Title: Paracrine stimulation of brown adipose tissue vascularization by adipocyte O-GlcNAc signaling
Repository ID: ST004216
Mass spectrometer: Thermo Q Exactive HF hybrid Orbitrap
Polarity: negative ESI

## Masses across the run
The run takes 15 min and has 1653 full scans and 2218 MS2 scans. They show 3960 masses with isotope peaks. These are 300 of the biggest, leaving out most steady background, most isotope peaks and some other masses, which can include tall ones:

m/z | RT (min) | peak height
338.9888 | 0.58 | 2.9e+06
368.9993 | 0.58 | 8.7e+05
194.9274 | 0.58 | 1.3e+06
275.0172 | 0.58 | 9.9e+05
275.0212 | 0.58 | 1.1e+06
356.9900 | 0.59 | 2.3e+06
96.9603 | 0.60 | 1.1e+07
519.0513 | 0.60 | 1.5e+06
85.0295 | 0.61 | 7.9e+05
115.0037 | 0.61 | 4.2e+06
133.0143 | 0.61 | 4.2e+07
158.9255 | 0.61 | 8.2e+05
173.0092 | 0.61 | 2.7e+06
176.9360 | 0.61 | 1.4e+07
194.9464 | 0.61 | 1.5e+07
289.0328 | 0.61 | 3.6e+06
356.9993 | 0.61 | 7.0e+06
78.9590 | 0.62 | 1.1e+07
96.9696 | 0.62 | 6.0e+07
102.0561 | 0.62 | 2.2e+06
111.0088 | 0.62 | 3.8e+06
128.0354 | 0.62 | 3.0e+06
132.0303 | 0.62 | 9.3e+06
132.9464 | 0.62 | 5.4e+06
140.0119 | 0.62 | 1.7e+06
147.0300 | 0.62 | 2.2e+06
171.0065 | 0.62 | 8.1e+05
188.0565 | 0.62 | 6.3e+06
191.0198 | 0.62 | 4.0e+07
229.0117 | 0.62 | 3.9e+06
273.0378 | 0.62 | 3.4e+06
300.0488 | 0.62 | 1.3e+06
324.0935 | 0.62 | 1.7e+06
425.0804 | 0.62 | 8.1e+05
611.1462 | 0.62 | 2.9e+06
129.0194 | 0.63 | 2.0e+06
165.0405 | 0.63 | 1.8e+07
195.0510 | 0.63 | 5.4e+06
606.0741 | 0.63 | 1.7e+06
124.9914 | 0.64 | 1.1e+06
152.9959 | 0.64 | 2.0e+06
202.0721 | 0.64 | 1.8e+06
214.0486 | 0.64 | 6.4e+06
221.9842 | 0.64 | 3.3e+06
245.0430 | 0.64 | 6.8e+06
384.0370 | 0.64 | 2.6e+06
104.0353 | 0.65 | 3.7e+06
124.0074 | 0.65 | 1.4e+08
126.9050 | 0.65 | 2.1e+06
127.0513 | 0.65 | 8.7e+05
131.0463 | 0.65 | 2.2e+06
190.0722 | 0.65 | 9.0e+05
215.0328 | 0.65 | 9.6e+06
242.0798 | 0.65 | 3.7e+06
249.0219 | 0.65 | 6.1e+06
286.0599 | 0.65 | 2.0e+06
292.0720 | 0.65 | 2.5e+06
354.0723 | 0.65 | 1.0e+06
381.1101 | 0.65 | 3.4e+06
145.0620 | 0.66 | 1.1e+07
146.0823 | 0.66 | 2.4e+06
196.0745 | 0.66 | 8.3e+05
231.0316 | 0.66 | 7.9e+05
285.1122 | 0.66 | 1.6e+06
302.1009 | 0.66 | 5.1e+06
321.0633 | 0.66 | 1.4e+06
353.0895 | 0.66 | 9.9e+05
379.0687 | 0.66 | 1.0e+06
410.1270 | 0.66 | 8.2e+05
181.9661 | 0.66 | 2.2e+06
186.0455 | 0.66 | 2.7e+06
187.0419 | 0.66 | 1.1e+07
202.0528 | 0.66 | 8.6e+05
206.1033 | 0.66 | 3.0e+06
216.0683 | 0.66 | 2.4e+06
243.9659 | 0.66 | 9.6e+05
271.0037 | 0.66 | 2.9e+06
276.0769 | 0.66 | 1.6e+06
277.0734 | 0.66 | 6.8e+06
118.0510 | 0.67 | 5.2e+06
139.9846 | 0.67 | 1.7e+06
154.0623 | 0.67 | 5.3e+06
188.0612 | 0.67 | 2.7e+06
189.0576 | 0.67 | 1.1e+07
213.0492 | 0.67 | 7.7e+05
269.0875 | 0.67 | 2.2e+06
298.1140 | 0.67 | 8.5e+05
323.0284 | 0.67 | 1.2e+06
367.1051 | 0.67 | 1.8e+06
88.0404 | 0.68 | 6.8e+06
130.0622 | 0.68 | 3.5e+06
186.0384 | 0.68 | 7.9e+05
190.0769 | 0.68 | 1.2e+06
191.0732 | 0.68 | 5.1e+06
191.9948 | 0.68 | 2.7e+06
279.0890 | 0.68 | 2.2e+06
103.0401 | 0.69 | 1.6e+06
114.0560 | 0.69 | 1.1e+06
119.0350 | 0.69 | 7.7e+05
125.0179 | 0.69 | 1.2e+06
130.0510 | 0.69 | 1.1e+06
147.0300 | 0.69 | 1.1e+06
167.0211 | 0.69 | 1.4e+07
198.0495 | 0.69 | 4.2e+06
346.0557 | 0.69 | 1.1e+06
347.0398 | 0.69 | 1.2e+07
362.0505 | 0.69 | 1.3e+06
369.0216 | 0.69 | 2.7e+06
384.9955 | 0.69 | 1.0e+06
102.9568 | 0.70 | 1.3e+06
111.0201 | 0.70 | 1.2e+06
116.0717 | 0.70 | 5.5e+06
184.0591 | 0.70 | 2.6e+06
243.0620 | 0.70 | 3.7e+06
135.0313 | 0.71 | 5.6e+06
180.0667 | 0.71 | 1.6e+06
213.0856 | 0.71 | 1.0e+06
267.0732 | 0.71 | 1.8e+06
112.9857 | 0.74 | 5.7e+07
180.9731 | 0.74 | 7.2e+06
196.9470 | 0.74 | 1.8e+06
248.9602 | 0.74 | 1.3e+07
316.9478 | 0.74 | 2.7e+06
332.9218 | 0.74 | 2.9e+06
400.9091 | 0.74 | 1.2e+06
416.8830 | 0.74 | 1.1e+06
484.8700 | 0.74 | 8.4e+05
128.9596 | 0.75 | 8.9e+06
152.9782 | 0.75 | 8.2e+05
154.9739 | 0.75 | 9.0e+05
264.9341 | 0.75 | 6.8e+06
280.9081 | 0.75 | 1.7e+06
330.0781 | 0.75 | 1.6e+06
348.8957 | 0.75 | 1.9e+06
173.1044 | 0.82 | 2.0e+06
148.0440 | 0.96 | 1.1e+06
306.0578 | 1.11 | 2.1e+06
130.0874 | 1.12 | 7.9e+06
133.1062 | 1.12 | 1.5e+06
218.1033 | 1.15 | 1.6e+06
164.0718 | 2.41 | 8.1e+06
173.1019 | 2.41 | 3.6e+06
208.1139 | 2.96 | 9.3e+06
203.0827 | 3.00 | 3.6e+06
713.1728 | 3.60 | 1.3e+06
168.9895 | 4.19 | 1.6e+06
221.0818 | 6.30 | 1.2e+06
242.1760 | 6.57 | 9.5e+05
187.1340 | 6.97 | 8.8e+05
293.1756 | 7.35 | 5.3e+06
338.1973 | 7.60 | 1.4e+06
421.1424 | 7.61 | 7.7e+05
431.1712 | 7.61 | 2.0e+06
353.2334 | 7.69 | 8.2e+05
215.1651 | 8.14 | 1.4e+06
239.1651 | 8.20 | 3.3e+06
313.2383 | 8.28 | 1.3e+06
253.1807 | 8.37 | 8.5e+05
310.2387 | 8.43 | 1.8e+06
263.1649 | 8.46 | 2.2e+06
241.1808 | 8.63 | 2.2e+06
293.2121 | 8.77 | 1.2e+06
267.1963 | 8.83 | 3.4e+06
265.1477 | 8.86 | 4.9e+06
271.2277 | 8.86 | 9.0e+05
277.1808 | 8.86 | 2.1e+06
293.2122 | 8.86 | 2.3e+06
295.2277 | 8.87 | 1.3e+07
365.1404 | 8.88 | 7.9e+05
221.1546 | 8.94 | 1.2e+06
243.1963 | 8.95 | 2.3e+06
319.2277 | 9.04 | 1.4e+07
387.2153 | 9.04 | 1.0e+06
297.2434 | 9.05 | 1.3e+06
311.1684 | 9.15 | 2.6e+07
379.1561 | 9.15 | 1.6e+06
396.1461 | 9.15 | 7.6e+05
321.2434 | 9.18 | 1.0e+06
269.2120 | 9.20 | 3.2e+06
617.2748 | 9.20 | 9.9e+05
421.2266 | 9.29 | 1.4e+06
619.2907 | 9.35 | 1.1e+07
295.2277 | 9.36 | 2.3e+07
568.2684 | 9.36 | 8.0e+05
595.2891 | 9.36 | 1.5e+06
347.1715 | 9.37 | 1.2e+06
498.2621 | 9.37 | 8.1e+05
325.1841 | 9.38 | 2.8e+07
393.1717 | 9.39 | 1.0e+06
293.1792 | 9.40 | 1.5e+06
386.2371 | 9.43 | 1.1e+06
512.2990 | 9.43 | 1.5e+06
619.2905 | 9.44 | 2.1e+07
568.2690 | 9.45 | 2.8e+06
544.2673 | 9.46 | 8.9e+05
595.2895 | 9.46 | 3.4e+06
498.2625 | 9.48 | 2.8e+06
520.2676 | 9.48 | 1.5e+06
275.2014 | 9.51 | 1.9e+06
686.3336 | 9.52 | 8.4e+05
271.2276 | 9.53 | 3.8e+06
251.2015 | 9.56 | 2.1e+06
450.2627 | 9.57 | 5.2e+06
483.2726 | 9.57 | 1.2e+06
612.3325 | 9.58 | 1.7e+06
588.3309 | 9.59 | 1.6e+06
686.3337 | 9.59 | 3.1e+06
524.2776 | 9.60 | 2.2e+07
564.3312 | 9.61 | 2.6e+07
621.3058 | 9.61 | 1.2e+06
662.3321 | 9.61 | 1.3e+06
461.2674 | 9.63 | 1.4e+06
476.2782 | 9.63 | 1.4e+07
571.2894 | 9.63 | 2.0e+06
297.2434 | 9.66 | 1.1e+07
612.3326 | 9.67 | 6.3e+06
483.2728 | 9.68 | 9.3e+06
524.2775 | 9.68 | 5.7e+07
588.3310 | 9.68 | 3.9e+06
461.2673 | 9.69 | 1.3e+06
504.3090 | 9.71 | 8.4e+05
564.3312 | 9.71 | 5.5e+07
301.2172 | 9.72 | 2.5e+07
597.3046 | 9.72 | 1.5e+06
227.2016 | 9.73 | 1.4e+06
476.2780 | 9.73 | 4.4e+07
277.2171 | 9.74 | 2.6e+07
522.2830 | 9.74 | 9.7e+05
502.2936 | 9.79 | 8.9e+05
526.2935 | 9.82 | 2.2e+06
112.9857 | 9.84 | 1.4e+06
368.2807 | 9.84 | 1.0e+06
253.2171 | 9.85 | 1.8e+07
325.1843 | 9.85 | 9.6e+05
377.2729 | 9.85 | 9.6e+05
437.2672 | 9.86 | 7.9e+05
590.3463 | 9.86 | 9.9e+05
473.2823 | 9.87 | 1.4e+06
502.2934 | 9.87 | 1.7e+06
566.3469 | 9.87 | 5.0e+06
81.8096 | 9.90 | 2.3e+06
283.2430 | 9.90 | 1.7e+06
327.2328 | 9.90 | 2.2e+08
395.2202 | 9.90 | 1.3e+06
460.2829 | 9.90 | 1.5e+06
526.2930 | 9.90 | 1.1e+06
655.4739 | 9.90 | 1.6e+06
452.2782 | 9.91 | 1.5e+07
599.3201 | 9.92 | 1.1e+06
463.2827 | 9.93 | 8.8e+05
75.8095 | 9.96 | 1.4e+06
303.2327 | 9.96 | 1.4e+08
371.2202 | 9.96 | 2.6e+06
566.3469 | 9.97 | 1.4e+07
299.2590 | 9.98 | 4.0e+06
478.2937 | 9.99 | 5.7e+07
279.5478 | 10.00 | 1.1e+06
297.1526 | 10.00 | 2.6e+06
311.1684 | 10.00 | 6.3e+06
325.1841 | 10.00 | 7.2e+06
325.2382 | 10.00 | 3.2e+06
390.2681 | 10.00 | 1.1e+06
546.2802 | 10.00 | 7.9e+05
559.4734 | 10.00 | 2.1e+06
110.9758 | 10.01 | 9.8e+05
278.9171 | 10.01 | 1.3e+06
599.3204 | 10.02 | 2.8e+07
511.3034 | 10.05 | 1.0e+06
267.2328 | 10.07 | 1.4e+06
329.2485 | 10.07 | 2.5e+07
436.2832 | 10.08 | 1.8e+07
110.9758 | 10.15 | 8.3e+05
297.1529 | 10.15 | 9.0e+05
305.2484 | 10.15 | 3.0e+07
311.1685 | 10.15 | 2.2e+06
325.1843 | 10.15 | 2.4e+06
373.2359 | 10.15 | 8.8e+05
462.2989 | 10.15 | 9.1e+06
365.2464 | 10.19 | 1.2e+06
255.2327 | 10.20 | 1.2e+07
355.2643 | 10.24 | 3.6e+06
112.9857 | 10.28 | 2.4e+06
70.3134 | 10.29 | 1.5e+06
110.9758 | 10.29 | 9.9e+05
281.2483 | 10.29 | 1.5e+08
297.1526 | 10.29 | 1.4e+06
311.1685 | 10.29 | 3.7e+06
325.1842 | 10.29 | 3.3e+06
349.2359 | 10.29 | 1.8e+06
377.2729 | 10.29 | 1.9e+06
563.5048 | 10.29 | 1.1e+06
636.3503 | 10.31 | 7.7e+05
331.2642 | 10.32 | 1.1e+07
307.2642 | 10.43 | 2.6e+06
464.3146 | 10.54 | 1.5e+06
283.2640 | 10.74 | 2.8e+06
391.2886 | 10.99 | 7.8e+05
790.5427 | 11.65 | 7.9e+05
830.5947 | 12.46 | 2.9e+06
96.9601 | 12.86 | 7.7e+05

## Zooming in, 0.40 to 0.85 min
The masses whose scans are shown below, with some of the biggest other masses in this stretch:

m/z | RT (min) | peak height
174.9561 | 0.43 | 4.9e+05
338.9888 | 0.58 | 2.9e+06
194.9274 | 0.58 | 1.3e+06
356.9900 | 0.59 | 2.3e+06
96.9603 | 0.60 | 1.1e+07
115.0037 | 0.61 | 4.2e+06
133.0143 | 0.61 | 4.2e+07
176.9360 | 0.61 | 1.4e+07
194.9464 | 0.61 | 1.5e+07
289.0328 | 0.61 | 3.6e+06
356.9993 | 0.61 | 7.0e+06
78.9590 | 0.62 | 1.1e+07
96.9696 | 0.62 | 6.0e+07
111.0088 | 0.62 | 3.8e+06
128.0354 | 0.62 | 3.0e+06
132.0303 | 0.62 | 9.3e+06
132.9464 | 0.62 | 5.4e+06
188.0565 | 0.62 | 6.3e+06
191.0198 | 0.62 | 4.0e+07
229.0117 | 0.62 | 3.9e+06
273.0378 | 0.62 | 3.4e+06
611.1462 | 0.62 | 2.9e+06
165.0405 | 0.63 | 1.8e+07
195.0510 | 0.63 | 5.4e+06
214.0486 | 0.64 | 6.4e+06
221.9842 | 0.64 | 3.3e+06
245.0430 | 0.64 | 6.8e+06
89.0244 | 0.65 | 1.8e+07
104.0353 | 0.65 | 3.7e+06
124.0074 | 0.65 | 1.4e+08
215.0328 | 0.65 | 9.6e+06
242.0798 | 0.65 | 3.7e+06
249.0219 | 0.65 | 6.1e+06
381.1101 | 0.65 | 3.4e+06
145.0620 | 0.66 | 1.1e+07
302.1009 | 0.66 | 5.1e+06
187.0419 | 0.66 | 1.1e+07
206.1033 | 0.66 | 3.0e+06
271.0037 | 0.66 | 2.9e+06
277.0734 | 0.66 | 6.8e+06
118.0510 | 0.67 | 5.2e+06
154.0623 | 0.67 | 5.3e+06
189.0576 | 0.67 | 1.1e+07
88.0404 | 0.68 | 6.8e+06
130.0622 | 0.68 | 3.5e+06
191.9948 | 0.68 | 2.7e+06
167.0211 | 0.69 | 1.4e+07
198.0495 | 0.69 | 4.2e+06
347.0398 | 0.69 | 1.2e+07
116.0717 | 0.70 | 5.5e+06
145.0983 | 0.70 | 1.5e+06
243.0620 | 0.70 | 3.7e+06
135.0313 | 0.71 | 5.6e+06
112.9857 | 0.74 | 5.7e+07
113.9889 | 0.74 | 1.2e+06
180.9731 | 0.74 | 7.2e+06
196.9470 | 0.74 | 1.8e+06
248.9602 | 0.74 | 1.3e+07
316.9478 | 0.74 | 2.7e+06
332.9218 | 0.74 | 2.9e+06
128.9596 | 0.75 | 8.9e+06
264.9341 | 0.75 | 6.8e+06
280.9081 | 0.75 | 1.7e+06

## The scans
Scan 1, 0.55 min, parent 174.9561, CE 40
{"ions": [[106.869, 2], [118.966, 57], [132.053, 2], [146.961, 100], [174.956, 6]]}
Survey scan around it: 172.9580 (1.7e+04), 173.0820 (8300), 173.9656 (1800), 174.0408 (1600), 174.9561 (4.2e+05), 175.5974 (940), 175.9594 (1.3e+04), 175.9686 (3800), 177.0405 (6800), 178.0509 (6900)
Reads as calcium adduct ion (CaC3H3O6-). A better scan would help confirm this. Confidence 0.87.

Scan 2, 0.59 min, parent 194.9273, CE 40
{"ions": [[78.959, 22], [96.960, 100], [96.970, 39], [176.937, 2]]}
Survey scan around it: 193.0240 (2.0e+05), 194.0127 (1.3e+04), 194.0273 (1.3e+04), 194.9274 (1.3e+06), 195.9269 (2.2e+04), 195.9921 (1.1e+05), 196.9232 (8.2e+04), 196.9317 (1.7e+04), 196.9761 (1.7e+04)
Reads as inorganic or metal-containing ion. Confidence 0.80.

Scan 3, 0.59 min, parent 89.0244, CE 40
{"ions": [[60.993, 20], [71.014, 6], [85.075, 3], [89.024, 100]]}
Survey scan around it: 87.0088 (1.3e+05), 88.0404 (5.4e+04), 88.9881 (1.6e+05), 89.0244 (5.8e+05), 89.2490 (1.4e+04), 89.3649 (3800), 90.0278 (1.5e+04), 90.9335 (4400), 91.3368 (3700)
Likely formula C3H6O3 ([M-H]-, ion C3H5O3-). Confidence 0.89.
Chance of each structure for C3H6O3 [M-H]-:
- Lactic acid, CC(O)C(=O)O: 0.34
- 3-methyloxirane-2,2-diol, CC1OC1(O)O: 0.18
- Dihydroxyacetone, O=C(CO)CO: 0.09
- other: 0.39
Peaks:
- m/z 60.993 CHO3- (C2H4 lost)
- m/z 71.014 C3H3O2- (H2O lost)
- m/z 89.024 C3H5O3- (precursor)

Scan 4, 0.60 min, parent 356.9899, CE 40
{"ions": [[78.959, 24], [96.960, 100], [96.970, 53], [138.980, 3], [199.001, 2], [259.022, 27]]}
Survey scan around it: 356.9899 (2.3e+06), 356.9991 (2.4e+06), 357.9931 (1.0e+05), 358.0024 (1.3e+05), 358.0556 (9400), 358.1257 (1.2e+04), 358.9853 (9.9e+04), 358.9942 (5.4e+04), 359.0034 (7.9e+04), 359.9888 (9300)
Reads as inorganic or metal-containing ion. Confidence 0.80. The spectrum may be mixed.

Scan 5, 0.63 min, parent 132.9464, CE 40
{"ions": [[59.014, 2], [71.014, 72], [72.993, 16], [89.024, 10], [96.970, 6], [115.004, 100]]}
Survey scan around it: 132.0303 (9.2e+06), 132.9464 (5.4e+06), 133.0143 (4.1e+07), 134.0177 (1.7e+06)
Formula: undetermined. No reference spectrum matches. The spectrum may be mixed.

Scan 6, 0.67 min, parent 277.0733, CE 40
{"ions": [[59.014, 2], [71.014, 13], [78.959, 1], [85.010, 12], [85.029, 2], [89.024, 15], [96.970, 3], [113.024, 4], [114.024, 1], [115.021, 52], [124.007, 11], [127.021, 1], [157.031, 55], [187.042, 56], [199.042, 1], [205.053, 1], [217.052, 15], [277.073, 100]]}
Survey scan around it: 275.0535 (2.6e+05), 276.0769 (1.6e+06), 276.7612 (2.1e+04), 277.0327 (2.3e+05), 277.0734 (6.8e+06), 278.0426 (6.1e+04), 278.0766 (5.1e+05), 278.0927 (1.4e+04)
Neutral losses: C2H4O2 to 217.052, C6H10O5 to 115.021. Formula: undetermined. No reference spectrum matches.

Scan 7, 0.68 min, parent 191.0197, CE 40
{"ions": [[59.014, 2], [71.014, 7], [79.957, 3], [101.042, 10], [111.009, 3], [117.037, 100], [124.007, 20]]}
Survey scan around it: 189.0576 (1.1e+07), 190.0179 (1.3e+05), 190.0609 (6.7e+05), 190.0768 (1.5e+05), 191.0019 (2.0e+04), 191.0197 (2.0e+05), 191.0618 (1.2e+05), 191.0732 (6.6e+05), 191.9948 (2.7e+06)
Composition C6H7O7-; not identified further. Some main peaks are unassigned, so the spectrum may be mixed. The spectrum may be mixed.

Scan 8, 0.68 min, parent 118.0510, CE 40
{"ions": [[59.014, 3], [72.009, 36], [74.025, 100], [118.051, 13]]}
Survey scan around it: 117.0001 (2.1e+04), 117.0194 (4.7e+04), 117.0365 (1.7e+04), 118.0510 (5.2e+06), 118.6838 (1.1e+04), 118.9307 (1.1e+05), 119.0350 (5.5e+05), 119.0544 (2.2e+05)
Likely threonine, CC(O)C(N)C(=O)O (C4H9NO3, [M-H]-). Confidence 0.73.
Chance of each structure for C4H9NO3 [M-H]-:
- threonine, CC(O)C(N)C(=O)O: 0.73
- 2,3-dihydroxybutanamide, CC(O)C(O)C(N)=O: 0.16
- other: 0.11
Peaks:
- m/z 72.009 C2H2NO2- (C2H6O lost)
- m/z 74.025 C2H4NO2- glycinate
- m/z 118.051 C4H8NO3- (precursor)

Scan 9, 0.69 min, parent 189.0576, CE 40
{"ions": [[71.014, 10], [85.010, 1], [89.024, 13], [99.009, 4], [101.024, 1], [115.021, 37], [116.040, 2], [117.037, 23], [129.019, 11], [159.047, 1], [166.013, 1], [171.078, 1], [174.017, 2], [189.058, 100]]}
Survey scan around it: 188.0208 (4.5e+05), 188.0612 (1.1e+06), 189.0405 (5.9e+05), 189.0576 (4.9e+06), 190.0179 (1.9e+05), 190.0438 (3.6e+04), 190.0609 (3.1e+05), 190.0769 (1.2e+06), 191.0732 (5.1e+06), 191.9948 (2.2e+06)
Formula: undetermined. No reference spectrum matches.

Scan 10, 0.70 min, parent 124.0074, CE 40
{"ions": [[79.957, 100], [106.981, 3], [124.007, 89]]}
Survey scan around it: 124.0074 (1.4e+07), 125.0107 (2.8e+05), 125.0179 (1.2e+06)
Best structure, with high confidence: Taurine, NCCS(=O)(=O)O (C2H7NO3S, [M-H]-). Confidence 0.93. Likely class: Organic sulfonic acids and derivatives.
Chance of each structure for C2H7NO3S [M-H]-:
- Taurine, NCCS(=O)(=O)O: 0.93
- other: 0.07

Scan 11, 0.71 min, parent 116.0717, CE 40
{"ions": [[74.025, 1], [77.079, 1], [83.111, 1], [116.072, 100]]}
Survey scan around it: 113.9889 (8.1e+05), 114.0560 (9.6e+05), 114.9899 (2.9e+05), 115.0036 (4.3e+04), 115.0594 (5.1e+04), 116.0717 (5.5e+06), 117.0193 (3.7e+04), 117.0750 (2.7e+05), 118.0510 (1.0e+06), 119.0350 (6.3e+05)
Likely formula C5H11NO2 ([M-H]-, ion C5H10NO2-).

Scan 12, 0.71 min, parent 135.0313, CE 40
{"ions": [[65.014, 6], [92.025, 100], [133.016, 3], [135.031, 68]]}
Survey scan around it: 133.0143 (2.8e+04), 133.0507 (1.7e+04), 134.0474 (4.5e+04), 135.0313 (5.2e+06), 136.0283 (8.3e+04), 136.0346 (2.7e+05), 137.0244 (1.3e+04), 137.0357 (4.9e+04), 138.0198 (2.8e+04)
Composition C5H3N4O-; not identified further. Confidence 1.00. Likely class: Imidazopyrimidines.
Peaks:
- m/z 65.014 C3HN2- (C2H2N2O lost)
- m/z 92.025 C4H2N3- (HNCO lost)
- m/z 135.031 C5H3N4O- (precursor)

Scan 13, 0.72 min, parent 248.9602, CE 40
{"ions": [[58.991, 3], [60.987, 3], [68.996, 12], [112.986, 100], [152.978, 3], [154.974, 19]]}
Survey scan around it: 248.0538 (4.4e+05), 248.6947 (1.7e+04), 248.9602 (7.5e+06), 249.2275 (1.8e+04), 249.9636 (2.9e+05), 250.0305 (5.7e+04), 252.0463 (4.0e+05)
Reads as inorganic or metal-containing ion. Confidence 0.80.

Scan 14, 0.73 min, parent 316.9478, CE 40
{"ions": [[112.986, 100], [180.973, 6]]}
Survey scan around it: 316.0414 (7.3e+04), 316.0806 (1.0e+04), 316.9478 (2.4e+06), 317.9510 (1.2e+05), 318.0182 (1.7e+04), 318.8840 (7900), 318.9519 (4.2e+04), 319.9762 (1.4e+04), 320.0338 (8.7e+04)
Reads as salt cluster ion (C5HO6F6Na2-). Confidence 0.95.

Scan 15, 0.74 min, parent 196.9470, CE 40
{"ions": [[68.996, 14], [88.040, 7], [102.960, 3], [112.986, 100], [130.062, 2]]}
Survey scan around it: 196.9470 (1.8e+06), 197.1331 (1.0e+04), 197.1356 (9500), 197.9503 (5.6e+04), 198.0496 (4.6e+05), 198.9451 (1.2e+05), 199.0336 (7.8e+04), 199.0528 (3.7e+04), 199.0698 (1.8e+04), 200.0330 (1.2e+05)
Reads as salt cluster ion (C3H3O6NaK-). Confidence 0.97.

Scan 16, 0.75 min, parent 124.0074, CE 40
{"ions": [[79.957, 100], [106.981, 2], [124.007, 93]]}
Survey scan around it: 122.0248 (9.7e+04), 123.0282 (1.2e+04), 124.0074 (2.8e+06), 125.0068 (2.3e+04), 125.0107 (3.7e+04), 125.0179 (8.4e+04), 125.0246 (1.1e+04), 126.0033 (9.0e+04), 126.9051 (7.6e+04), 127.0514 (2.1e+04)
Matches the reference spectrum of Taurine. Formula C2H7NO3S, ion [M-H]-, structure S(=O)(=O)(O)CCN. Class: Organic sulfonic acids and derivatives.
Peaks:
- m/z 106.981 C2H3O3S- (NH3 lost)
- m/z 124.007 C2H6NO3S- (precursor)

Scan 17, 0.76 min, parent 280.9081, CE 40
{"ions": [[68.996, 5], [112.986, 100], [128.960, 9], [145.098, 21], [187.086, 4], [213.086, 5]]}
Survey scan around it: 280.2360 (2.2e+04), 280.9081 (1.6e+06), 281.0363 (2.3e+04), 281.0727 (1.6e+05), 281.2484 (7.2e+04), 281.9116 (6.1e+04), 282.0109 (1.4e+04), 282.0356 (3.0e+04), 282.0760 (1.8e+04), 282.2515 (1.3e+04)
Reads as salt cluster ion (C4H4O8NaK2-). Confidence 0.94.

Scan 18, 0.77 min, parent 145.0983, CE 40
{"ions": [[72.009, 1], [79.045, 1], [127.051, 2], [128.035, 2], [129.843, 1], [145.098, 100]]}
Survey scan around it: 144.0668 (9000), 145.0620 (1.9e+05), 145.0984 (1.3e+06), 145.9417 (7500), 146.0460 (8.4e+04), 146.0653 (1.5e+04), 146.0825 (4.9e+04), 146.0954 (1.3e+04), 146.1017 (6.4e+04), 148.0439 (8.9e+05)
Tentative composition C6H13N2O2-.

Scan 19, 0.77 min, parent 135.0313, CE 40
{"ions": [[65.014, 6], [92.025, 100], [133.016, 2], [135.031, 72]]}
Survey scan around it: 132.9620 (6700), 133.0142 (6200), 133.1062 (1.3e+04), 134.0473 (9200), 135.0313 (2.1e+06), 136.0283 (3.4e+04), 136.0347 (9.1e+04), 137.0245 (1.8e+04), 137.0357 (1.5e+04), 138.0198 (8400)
Composition C5H3N4O-; not identified further. Confidence 1.00. Likely class: Imidazopyrimidines.
Peaks:
- m/z 65.014 C3HN2- (C2H2N2O lost)
- m/z 92.025 C4H2N3- (HNCO lost)
- m/z 135.031 C5H3N4O- (precursor)

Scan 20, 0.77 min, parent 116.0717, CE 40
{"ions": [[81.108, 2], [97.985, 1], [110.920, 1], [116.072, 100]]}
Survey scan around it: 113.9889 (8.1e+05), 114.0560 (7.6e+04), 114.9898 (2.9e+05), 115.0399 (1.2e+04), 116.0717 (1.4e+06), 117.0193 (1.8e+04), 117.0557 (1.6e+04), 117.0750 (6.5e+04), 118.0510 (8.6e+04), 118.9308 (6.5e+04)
Composition C5H10NO2-; not identified further.

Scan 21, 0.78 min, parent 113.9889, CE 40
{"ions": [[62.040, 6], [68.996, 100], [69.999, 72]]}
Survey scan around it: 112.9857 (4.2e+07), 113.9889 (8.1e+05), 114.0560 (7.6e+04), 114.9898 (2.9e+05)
Likely Trifluoroacetic acid, O=C(O)C(F)(F)F (C2HF3O2, [M-H]-). Confidence 0.77. Likely class: Carboxylic acids and derivatives. The selected precursor is its M+1 isotope peak.

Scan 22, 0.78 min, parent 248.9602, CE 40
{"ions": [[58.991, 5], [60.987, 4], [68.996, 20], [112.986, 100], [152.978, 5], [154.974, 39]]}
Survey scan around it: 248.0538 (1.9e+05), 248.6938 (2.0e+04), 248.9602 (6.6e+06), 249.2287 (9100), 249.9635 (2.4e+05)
Reads as inorganic or metal-containing ion. Confidence 0.80.

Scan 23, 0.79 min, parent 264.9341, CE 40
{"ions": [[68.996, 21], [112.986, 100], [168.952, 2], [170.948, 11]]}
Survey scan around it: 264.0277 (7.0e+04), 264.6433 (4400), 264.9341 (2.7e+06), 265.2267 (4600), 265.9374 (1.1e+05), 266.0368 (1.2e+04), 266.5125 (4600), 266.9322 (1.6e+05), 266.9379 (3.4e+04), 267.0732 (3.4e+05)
Reads as salt cluster ion (C4H4O8Na2K-). Confidence 0.96.

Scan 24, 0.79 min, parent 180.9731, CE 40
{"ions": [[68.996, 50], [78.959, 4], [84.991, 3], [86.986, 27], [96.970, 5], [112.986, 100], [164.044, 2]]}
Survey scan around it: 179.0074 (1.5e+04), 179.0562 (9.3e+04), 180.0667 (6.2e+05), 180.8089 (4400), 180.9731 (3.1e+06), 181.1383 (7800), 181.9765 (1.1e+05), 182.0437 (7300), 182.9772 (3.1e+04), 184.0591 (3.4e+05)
Likely formula C2HF3O2 ([M-H+HCOONa]-, ion C3HF3NaO4-). This ion alone may not settle the call. Confidence 0.92.
Peaks:
- m/z 68.996 CF3- (C2HNaO4 lost)
- m/z 86.986 CHFNaO2- (C2F2O2 lost)
- m/z 112.986 C2F3O2- (CHNaO2 lost)

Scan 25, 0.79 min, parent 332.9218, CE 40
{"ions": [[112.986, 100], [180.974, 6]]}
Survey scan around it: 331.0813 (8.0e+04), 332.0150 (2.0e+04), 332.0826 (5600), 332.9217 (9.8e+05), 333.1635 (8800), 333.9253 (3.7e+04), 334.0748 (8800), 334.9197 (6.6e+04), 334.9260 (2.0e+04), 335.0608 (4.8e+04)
Reads as inorganic or metal-containing ion. Confidence 0.65.

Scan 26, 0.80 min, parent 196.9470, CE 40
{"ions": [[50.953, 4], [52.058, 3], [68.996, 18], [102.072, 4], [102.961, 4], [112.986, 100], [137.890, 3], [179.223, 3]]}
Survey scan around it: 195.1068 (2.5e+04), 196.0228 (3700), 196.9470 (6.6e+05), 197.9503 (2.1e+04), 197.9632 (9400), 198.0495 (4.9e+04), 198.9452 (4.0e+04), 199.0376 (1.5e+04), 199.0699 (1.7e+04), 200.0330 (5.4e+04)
Reads as salt cluster ion (C3H3O6NaK-). Confidence 0.97.

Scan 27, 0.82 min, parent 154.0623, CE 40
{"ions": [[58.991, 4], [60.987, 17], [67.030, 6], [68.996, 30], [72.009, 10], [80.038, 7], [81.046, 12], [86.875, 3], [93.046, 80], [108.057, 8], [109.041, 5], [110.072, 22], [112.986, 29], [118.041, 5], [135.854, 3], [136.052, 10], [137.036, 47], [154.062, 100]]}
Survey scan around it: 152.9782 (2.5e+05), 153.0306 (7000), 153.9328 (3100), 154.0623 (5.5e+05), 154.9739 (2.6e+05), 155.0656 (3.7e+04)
Composition C6H8N3O2-; not identified further. Confidence 1.00. Likely class: Carboxylic acids and derivatives.
Peaks:
- m/z 67.030 C3H3N2- (C3H5NO2 lost)
- m/z 72.009 C2H2NO2- (C4H6N2 lost)
- m/z 81.046 C4H5N2- (C2H3NO2 lost)
- m/z 93.046 C5H5N2- (CH3NO2 lost)
- m/z 108.057 C5H6N3- (CH2O2 lost)
- m/z 109.041 C5H5N2O- (CH3NO lost)
- m/z 110.072 C5H8N3- (CO2 lost)
- m/z 118.041 C6H4N3- (2 H2O lost)
- m/z 136.052 C6H6N3O- (H2O lost)
- m/z 137.036 C6H5N2O2- (NH3 lost)
- m/z 154.062 C6H8N3O2- (precursor)

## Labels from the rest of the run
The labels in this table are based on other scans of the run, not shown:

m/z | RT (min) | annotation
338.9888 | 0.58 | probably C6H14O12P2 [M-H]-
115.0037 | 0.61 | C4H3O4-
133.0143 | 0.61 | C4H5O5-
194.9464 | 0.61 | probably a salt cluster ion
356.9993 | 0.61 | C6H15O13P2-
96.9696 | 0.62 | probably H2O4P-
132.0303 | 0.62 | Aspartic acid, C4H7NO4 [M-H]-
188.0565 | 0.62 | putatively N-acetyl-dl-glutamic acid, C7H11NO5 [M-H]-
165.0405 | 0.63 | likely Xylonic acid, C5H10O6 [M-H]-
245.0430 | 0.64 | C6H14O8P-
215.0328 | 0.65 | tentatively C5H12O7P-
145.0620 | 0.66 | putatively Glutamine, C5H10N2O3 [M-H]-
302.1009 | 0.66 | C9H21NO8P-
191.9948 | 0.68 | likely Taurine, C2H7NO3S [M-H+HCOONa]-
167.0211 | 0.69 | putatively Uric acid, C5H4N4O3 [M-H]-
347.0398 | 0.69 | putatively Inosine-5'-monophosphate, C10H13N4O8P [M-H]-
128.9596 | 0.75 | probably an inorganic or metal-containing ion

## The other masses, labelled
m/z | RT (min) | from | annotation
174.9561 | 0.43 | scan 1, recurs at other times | probably a calcium adduct ion (perhaps background, or a peak's tail)
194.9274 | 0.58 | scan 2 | probably an inorganic or metal-containing ion
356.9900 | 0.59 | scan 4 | probably an inorganic or metal-containing ion
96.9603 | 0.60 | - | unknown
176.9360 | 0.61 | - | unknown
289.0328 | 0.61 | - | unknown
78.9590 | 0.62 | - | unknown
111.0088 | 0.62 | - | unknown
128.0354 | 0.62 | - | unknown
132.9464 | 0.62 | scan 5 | unknown
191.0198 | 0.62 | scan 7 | probably C6H7O7- (the spectrum may be mixed)
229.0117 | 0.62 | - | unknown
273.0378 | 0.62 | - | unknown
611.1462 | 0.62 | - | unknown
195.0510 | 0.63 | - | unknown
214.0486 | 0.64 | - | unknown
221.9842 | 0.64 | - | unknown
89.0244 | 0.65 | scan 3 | probably C3H6O3 [M-H]-
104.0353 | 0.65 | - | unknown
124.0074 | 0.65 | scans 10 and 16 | Taurine, C2H7NO3S [M-H]-
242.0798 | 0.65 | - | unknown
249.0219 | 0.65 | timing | probably [2M-H]- of the molecule that gives 124.0074 (Taurine)
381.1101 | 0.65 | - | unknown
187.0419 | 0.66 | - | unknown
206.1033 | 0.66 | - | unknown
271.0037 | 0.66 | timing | probably [2M+Na-2H]- of the molecule that gives 124.0074 (Taurine)
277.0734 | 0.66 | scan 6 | unknown
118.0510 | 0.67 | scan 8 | likely threonine, C4H9NO3 [M-H]-
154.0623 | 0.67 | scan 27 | C6H8N3O2-
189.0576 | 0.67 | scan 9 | unknown
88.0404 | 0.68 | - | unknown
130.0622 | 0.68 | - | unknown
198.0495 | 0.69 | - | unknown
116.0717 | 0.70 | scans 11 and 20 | probably C5H11NO2 [M-H]-
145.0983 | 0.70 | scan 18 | tentatively C6H13N2O2-
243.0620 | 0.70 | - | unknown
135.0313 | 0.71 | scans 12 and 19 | C5H3N4O-
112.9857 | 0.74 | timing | probably [M-H]- of the molecule that gives 180.9731 (C2HF3O2)
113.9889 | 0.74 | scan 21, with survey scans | probably an isotope peak of 112.9857
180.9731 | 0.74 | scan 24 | probably C2HF3O2 [M-H+HCOONa]-
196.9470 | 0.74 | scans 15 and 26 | probably a salt cluster ion
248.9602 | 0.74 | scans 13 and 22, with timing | probably [2M+Na-2H]- of the molecule that gives 180.9731 (C2HF3O2)
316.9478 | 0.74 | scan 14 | probably a salt cluster ion
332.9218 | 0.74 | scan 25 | probably an inorganic or metal-containing ion
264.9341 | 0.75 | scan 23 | probably a salt cluster ion
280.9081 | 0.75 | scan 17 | probably a salt cluster ion

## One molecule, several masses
- At 0.65 min, 3 masses probably come from one molecule, Taurine (C2H7NO3S): 124.0074 [M-H]-, 249.0219 [2M-H]- and 271.0037 [2M+Na-2H]-.
- At 0.74 min, 3 masses probably come from one molecule, C2HF3O2: 180.9731 [M-H+HCOONa]-, 112.9857 [M-H]- and 248.9602 [2M+Na-2H]-.